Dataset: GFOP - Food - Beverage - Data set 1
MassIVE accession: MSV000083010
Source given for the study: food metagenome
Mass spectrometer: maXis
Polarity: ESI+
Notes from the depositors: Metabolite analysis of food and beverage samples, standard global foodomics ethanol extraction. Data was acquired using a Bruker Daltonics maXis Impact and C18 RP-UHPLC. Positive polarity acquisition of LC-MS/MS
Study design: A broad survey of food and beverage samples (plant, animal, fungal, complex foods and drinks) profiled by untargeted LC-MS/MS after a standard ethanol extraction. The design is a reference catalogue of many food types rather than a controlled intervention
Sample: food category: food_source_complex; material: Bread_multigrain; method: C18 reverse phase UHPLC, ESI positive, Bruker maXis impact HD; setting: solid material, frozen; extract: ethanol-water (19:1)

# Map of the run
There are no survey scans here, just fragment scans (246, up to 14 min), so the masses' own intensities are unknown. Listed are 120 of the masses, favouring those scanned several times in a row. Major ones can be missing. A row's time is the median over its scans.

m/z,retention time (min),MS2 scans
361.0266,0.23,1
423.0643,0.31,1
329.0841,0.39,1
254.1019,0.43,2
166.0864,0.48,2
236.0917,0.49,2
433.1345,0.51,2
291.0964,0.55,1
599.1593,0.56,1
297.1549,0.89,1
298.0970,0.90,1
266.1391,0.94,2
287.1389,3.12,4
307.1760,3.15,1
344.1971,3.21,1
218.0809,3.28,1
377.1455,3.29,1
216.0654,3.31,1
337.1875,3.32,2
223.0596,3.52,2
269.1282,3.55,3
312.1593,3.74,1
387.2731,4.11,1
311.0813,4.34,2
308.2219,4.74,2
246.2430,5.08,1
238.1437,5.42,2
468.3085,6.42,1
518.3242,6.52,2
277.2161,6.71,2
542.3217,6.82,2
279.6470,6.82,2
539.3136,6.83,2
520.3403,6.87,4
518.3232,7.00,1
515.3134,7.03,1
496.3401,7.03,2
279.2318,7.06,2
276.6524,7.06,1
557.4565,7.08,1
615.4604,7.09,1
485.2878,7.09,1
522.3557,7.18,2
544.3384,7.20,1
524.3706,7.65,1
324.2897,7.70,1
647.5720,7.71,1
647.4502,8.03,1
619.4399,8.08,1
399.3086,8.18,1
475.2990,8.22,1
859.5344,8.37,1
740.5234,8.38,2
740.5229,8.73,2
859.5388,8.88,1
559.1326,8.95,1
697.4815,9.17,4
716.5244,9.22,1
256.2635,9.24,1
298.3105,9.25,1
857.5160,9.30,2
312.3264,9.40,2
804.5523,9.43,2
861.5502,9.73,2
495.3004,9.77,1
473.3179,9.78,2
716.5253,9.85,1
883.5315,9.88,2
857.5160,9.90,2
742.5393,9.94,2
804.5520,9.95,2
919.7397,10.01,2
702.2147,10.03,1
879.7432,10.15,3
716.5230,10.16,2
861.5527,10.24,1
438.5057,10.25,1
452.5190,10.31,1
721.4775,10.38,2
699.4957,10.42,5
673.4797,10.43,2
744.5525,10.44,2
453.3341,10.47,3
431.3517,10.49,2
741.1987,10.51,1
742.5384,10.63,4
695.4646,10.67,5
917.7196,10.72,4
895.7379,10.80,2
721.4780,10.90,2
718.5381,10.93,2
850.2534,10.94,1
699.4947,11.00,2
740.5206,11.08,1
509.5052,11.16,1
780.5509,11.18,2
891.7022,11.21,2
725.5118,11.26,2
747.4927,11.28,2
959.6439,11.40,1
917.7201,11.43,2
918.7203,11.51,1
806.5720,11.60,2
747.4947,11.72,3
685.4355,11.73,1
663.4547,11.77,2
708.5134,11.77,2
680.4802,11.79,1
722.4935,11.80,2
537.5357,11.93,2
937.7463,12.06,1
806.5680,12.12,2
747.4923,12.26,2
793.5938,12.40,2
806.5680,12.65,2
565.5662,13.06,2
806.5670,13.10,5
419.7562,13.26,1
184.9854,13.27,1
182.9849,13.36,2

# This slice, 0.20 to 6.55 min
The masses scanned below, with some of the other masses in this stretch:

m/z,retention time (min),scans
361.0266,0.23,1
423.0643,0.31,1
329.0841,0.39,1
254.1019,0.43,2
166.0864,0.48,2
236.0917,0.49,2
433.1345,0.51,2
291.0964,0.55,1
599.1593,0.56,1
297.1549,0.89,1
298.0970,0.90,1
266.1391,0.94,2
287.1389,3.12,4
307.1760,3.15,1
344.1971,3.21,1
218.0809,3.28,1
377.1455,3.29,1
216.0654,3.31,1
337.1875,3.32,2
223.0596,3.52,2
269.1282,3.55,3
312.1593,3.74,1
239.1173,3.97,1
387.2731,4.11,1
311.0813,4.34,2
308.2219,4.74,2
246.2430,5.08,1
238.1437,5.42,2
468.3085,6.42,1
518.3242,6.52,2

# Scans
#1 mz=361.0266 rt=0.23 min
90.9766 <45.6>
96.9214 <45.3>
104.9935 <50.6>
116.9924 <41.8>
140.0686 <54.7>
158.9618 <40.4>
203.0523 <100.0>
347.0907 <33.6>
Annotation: Likely inorganic or metal-containing ion. This scan alone may not settle the call.

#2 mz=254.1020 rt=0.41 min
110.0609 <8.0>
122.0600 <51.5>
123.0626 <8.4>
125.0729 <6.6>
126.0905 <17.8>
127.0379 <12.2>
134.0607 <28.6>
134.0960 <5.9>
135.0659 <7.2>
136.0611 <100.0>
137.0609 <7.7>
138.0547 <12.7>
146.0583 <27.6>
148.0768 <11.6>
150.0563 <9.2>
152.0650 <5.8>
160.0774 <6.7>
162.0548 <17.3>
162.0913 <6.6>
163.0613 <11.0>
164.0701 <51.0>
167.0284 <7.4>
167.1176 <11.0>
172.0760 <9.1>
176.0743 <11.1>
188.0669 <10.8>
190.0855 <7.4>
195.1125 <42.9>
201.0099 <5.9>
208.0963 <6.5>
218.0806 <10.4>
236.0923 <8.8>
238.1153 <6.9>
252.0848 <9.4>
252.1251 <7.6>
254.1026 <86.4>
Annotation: The ion is C12H16NO5+.
Peak assignments:
  m/z 110.0609 C6H8NO+ loss of C6H8O4
  m/z 122.0600 C7H8NO+ loss of C5H8O4
  m/z 126.0905 C7H12NO+ loss of C5H4O4
  m/z 127.0379 C6H7O3+ loss of C6H9NO2
  m/z 134.0607 C8H8NO+ loss of C4H8O4
  m/z 134.0960 C9H12N+ loss of C3H4O5
  m/z 136.0611 C4H10NO4+ loss of C8H6O
  m/z 138.0547 C7H8NO2+ loss of C5H8O3
  m/z 162.0548 C9H8NO2+ loss of C3H8O3
  m/z 162.0913 C10H12NO+ loss of C2H4O4
  m/z 164.0701 C9H10NO2+ loss of C3H6O3
  m/z 172.0760 C11H10NO+
  m/z 190.0855 C11H12NO2+ loss of CH2O2 + H2O
  m/z 208.0963 C11H14NO3+ loss of CH2O2
  m/z 218.0806 C12H12NO3+ loss of 2 H2O
  m/z 236.0923 C12H14NO4+ loss of H2O
  m/z 254.1026 C12H16NO5+ precursor
Structure candidates, most likely first:
  O=C(CNc1ccc(O)cc1)C(O)C(O)C(O)CO as [M+H-H2O]+ (in silico), p=5%
  O=Cc1ccc2n1CC1(CC(O)C(CO)O1)OC2 as [M+H]+, p=5%
  not listed, p=90%

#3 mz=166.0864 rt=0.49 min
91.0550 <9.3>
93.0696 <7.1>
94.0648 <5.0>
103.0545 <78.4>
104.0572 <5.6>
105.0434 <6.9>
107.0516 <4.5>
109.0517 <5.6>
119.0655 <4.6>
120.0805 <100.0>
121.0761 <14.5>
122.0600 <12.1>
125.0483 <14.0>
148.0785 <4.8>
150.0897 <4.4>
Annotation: Phenylalanine, NC(Cc1ccccc1)C(=O)O; C9H11NO2, [M+H]+. No standard was run.
Peak assignments:
  m/z 91.0550 C7H7+ benzyl/tropylium
  m/z 93.0696 C7H9+ loss of C2H3NO2
  m/z 94.0648 C6H8N+ loss of C3H4O2
  m/z 103.0545 C8H7+ loss of CH5NO2
  m/z 120.0805 C8H10N+ phenylalanine immonium
  m/z 122.0600 C7H8NO+ loss of C2H4O
Structure candidates for C9H11NO2 [M+H]+, most likely first:
  Phenylalanine, NC(Cc1ccccc1)C(=O)O, p=91%
  not listed, p=9%

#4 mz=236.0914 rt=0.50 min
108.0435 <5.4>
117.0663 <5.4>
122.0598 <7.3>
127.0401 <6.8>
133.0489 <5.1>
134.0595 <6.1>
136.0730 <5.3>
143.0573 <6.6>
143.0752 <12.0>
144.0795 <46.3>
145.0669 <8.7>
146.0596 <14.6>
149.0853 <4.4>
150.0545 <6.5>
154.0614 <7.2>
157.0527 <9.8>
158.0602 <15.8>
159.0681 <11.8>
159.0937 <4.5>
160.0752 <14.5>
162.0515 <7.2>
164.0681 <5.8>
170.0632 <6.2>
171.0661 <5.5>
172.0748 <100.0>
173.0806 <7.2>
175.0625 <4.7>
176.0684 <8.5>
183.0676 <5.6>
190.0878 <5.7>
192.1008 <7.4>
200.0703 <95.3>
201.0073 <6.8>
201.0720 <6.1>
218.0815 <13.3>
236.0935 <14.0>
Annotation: Ion C12H14NO4+, likely [M+H]+ of C12H13NO4; structure open.
Peak assignments:
  m/z 108.0435 C6H6NO+ loss of C6H8O3
  m/z 122.0598 C7H8NO+ loss of C5H6O3
  m/z 133.0489 C5H9O4+ loss of C7H5N
  m/z 134.0595 C8H8NO+ loss of C4H6O3
  m/z 146.0596 C9H8NO+ loss of C3H6O3
  m/z 150.0545 C8H8NO2+ loss of C4H6O2
  m/z 158.0602 C10H8NO+ loss of C2H6O3
  m/z 159.0681 C10H9NO+•
  m/z 160.0752 C10H10NO+ loss of C2H4O3
  m/z 171.0661 C8H11O4+ loss of C4H3N
  m/z 172.0748 C11H10NO+ loss of CH2O2 + H2O
  m/z 192.1008 C11H14NO2+ loss of CO2
  m/z 200.0703 C12H10NO2+ loss of 2 H2O
  m/z 218.0815 C12H12NO3+ loss of H2O
  m/z 236.0935 C12H14NO4+ precursor

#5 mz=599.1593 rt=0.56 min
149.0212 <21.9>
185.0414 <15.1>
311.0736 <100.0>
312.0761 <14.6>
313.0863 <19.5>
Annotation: The ion is C24H32NaO16+.
Peak assignments:
  m/z 149.0212 C6H6NaO3+
  m/z 185.0414 C6H10NaO5+
  m/z 311.0736 C12H16NaO8+
  m/z 313.0863 C21H13O3+

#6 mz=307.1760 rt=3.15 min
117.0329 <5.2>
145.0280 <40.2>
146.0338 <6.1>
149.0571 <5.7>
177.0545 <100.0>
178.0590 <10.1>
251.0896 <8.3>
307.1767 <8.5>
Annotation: Level 3: C15H22N4O3 | [M+H]+ | Feruloyl agmatine or isomer | C(CCCN=C(N)N)NC(=O)C=Cc1ccc(O)c(OC)c1.
Peak assignments:
  m/z 117.0329 C8H5O+ loss of C7H18N4O2
  m/z 145.0280 C9H5O2+ loss of C6H18N4O
  m/z 177.0545 C10H9O3+ loss of C5H14N4
  m/z 307.1767 C15H23N4O3+ precursor

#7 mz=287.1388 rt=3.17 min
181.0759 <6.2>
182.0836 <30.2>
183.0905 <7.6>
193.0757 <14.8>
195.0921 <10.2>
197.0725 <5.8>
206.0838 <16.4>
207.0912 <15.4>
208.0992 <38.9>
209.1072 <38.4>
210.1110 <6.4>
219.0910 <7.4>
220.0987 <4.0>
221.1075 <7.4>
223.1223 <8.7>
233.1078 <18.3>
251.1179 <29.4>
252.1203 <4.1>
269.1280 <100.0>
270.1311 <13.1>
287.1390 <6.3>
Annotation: Ion C16H19N2O3+, likely [M+H]+ of C16H18N2O3; structure open.
Peak assignments:
  m/z 181.0759 C12H9N2+ loss of C4H10O3
  m/z 182.0836 C12H10N2+•
  m/z 193.0757 C13H9N2+
  m/z 195.0921 C13H11N2+ loss of C3H8O3
  m/z 206.0838 C14H10N2+•
  m/z 207.0912 C14H11N2+
  m/z 208.0992 C14H12N2+•
  m/z 209.1072 C14H13N2+ loss of C2H6O3
  m/z 219.0910 C15H11N2+
  m/z 221.1075 C15H13N2+
  m/z 223.1223 C15H15N2+ loss of CH2O2 + H2O
  m/z 233.1078 C16H13N2+ loss of 3 H2O
  m/z 251.1179 C16H15N2O+ loss of 2 H2O
  m/z 269.1280 C16H17N2O2+ loss of H2O
  m/z 287.1390 C16H19N2O3+ precursor
Structure candidates for C16H18N2O3 [M+H]+, most likely first:
  5-(9H-pyrido[3,4-b]indol-1-yl)pentane-1,2,5-triol, OCC(O)CCC(O)c1nccc2c1[nH]c1ccccc12 (in silico), p=7%
  CC(C(O)CO)C(O)c1nccc2c1[nH]c1ccccc12 (in silico), p=5%
  OCC(O)C(O)CCc1nccc2c1[nH]c1ccccc12 (in silico), p=3%
  not listed, p=85%

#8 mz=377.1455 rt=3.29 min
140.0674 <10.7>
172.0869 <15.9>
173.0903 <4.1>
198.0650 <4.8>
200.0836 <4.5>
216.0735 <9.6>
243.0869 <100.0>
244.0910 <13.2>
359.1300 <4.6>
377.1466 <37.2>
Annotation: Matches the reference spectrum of Riboflavin. Formula C17H20N4O6, ion [M+H]+, structure c12cc(C)c(C)cc1nc1c(O)nc(=O)nc-1n2CC(O)C(O)C(O)CO.
Peak assignments:
  m/z 172.0869 C10H10N3+
  m/z 377.1466 C17H21N4O6+ precursor

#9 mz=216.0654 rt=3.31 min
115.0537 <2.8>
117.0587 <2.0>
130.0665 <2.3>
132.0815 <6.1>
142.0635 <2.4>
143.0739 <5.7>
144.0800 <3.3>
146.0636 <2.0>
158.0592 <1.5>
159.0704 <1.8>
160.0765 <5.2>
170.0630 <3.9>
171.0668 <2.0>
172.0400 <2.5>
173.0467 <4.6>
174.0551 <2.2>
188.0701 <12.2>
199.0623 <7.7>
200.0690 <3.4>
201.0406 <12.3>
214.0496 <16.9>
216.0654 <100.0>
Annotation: Ion C12H10NO3+, likely [M+H]+ of C12H9NO3; structure open.

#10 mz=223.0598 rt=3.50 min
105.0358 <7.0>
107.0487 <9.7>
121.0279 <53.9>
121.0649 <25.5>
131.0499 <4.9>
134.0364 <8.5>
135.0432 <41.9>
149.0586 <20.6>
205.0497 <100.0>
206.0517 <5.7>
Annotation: Ion C11H11O5+, likely [M+H]+ of C11H10O5; structure open.
Peak assignments:
  m/z 107.0487 C7H7O+ loss of C4H4O4
  m/z 121.0279 C7H5O2+ loss of C4H6O3
  m/z 121.0649 C8H9O+ loss of C3H2O4
  m/z 131.0499 C9H7O+ loss of C2H4O4
  m/z 135.0432 C8H7O2+ loss of C3H4O3
  m/z 205.0497 C11H9O4+ loss of H2O

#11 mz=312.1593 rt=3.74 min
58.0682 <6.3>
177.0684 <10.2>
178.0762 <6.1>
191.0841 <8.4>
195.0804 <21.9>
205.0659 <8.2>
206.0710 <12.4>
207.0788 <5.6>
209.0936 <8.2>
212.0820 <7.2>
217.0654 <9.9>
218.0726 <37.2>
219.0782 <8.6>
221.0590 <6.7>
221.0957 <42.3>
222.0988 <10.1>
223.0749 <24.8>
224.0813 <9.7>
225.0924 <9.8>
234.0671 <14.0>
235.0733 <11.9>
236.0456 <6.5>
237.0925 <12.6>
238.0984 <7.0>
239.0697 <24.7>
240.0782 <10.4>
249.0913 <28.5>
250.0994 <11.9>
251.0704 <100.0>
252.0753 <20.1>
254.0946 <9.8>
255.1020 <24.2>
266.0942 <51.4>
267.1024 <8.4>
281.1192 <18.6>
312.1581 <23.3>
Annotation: [M+H]+ of C19H21NO3. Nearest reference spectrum Thebaine, COC1=CC=C2C3Cc4ccc(OC)c5c4C2(CCN3C)C1O5; the fit is partial, so an isomer is as likely.
Peak assignments:
  m/z 195.0804 C14H11O+ loss of C5H11NO2
  m/z 217.0654 C16H9O+
  m/z 218.0726 C16H10O+•
  m/z 221.0957 C16H13O+ loss of C3H9NO2
  m/z 223.0749 C15H11O2+ loss of C4H11NO
  m/z 234.0671 C16H10O2+•
  m/z 239.0697 C15H11O3+ loss of C4H11N
  m/z 240.0782 C15H12O3+•
  m/z 249.0913 C17H13O2+
  m/z 250.0994 C17H14O2+•
  m/z 255.1020 C16H15O3+ loss of C3H7N
  m/z 266.0942 C17H14O3+•
  m/z 312.1581 C19H22NO3+ precursor

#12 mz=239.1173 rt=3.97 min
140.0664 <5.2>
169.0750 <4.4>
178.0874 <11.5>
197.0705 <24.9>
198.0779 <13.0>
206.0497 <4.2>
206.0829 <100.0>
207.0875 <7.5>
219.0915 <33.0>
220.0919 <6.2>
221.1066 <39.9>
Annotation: Ion C15H15N2O+, likely [M+H]+ of C15H14N2O; structure open.
Peak assignments:
  m/z 169.0750 C11H9N2+ loss of C4H6O
  m/z 197.0705 C12H9N2O+ loss of C3H6
  m/z 198.0779 C12H10N2O+•
  m/z 206.0829 C14H10N2+•
  m/z 221.1066 C15H13N2+ loss of H2O
Structure candidates for C15H14N2O [M+H]+, most likely first:
  1-(9H-pyrido[3,4-b]indol-1-yl)but-3-en-1-ol, C=CCC(O)c1nccc2c1[nH]c1ccccc12, p=45%
  CC1CC(O)c2ccc3c([nH]c4cccnc43)c21, p=4%
  2,3,4,6-tetrahydro-1H-indolo[2,3-b]quinolin-1-ol, OC1CCCc2nc3[nH]c4ccccc4c3cc21, p=4%
  cyclopropyl(9H-pyrido[3,4-b]indol-3-yl)methanol, OC(c1cc2c(cn1)[nH]c1ccccc12)C1CC1, p=3%
  not listed, p=44%

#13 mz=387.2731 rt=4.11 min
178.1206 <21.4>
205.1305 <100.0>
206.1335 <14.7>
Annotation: The ion is C20H36N4NaO2+.
Peak assignments:
  m/z 178.1206 C9H17NNaO+
  m/z 205.1305 C10H18N2NaO+ loss of C10H18N2O

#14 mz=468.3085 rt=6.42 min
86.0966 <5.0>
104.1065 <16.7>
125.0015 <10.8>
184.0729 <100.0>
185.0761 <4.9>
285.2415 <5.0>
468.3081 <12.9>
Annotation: Lipid: LPC 14:0 (C22H46NO7P, [M+H]+).
Peak assignments:
  m/z 86.0966 C5H12N+
  m/z 104.1065 C5H14NO+
  m/z 184.0729 C5H15NO4P+
  m/z 285.2415 C17H33O3+ loss of C5H14NO4P
  m/z 468.3081 C22H47NO7P+ precursor

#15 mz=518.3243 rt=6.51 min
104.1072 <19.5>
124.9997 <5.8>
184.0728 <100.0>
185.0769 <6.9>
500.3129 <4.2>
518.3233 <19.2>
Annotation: Fragments are those of a lysophosphatidylcholine. Mass fits LPC 18:3, C26H48NO7P, as [M+H]+.
Peak assignments:
  m/z 104.1072 C5H14NO+
  m/z 124.9997 C2H6O4P+
  m/z 184.0728 C5H15NO4P+
  m/z 500.3129 C26H47NO6P+ loss of H2O
  m/z 518.3233 C26H49NO7P+ precursor

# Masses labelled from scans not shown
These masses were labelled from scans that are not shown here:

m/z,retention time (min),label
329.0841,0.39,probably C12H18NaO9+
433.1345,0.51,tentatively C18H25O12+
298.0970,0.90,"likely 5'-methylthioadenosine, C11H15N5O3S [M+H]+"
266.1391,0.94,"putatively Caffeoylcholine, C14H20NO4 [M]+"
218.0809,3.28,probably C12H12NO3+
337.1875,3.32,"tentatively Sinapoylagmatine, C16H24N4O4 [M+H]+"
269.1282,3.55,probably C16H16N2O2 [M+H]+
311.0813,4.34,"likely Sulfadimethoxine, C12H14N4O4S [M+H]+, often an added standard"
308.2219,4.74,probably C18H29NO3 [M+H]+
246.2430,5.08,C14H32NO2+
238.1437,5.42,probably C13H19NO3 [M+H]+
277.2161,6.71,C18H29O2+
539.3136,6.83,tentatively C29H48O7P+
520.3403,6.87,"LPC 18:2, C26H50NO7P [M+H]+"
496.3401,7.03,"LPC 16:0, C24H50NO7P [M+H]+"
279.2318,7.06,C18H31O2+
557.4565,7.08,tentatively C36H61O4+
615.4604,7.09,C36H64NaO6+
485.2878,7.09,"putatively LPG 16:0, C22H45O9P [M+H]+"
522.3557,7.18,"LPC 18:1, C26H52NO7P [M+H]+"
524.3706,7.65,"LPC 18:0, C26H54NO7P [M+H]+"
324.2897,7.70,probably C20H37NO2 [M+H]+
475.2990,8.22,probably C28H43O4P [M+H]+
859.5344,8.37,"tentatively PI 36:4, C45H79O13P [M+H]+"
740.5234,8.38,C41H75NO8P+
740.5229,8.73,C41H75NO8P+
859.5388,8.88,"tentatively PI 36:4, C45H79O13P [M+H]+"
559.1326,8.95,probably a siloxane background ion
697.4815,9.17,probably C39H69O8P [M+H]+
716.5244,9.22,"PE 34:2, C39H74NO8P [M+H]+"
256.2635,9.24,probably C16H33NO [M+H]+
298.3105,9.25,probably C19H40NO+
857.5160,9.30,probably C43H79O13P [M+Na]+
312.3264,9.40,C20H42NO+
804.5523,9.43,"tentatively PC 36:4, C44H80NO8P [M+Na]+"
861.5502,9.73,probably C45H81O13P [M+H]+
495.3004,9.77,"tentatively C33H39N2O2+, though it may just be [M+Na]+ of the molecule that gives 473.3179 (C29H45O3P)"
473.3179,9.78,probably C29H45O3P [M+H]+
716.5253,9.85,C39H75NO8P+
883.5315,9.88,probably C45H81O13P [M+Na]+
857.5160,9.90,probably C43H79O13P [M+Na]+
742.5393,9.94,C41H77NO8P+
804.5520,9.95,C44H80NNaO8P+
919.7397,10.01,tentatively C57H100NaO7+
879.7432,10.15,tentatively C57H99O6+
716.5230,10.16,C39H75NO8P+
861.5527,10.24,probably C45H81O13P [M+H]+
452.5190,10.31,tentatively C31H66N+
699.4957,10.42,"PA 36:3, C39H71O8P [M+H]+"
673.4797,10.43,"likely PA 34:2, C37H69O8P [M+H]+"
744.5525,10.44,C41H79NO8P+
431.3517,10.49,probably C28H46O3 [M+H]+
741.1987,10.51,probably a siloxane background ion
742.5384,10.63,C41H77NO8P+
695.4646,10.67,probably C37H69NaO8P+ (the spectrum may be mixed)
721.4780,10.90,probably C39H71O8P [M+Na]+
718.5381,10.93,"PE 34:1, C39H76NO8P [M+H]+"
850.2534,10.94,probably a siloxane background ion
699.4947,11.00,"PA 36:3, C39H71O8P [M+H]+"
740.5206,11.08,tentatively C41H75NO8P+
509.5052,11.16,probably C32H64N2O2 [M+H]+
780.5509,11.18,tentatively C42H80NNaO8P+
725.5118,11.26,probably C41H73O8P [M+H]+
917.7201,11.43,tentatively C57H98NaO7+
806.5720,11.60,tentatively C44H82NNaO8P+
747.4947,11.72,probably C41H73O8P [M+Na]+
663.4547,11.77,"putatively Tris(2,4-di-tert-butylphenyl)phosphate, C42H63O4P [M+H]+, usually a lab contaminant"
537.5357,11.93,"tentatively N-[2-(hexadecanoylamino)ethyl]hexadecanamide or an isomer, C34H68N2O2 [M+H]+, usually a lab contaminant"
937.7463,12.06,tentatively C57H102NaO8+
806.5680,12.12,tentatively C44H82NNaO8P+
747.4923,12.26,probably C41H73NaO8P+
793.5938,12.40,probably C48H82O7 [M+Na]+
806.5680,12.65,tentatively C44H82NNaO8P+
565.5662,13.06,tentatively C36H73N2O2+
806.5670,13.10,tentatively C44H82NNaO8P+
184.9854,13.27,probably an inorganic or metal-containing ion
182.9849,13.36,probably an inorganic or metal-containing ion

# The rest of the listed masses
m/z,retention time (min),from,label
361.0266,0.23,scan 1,probably an inorganic or metal-containing ion
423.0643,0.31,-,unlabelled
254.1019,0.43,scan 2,C12H16NO5+
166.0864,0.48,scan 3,"Phenylalanine, C9H11NO2 [M+H]+"
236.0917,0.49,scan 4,probably C12H13NO4 [M+H]+
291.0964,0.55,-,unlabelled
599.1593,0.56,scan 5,C24H32NaO16+
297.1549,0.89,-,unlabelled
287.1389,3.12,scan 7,probably C16H18N2O3 [M+H]+
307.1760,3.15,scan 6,"tentatively Feruloyl agmatine or an isomer, C15H22N4O3 [M+H]+"
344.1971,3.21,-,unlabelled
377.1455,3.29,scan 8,"putatively Riboflavin, C17H20N4O6 [M+H]+"
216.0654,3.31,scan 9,probably C12H9NO3 [M+H]+
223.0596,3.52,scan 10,probably C11H10O5 [M+H]+
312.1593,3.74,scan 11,"tentatively Thebaine or an isomer, C19H21NO3 [M+H]+"
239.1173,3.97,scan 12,probably C15H14N2O [M+H]+
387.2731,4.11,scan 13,C20H36N4NaO2+
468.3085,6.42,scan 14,"LPC 14:0, C22H46NO7P [M+H]+"
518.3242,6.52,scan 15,"LPC 18:3, C26H48NO7P [M+H]+"
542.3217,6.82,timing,probably [M+Na]+ of the molecule that gives 520.3403 (LPC 18:2)
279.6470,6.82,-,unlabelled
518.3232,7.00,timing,probably [M+Na]+ of the molecule that gives 496.3401 (LPC 16:0)
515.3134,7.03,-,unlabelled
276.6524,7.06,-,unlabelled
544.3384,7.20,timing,probably [M+Na]+ of the molecule that gives 522.3557 (LPC 18:1)
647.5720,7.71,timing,probably [2M+H]+ of the molecule that gives 324.2897 (C20H37NO2)
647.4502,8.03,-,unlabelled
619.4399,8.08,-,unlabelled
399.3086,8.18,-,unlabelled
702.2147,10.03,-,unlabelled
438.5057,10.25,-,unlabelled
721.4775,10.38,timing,probably [M+Na]+ of the molecule that gives 699.4957 (PA 36:3)
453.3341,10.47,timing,probably [M+Na]+ of the molecule that gives 431.3517 (C28H46O3)
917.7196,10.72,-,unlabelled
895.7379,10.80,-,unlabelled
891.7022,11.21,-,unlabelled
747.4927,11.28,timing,probably [M+Na]+ of the molecule that gives 725.5118 (C41H73O8P)
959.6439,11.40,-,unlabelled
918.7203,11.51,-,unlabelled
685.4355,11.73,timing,"probably [M+Na]+ of the molecule that gives 663.4547 (putatively Tris(2,4-di-tert-butylphenyl)phosphate), usually a lab contaminant"
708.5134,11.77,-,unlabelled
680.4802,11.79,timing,"probably [M+NH4]+ of the molecule that gives 663.4547 (putatively Tris(2,4-di-tert-butylphenyl)phosphate), usually a lab contaminant"
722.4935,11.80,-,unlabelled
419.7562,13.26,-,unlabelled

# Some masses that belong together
- At 6.87 min, 2 masses probably come from one molecule, LPC 18:2 (C26H50NO7P): 520.3403 [M+H]+ and 542.3217 [M+Na]+.
- At 7.03 min, 2 masses probably come from one molecule, LPC 16:0 (C24H50NO7P): 496.3401 [M+H]+ and 518.3232 [M+Na]+.
- At 7.18 min, 2 masses probably come from one molecule, LPC 18:1 (C26H52NO7P): 522.3557 [M+H]+ and 544.3384 [M+Na]+.
- At 7.70 min, 2 masses probably come from one molecule, C20H37NO2: 324.2897 [M+H]+ and 647.5720 [2M+H]+.
- At 10.42 min, 2 masses probably come from one molecule, PA 36:3 (C39H71O8P): 699.4957 [M+H]+ and 721.4775 [M+Na]+.
- At 10.49 min, 2 masses probably come from one molecule, C28H46O3: 431.3517 [M+H]+ and 453.3341 [M+Na]+.
- At 11.26 min, 2 masses probably come from one molecule, C41H73O8P: 725.5118 [M+H]+ and 747.4927 [M+Na]+.
- At 11.77 min, 3 masses probably come from one molecule, putatively Tris(2,4-di-tert-butylphenyl)phosphate (C42H63O4P), usually a lab contaminant: 663.4547 [M+H]+, 685.4355 [M+Na]+ and 680.4802 [M+NH4]+.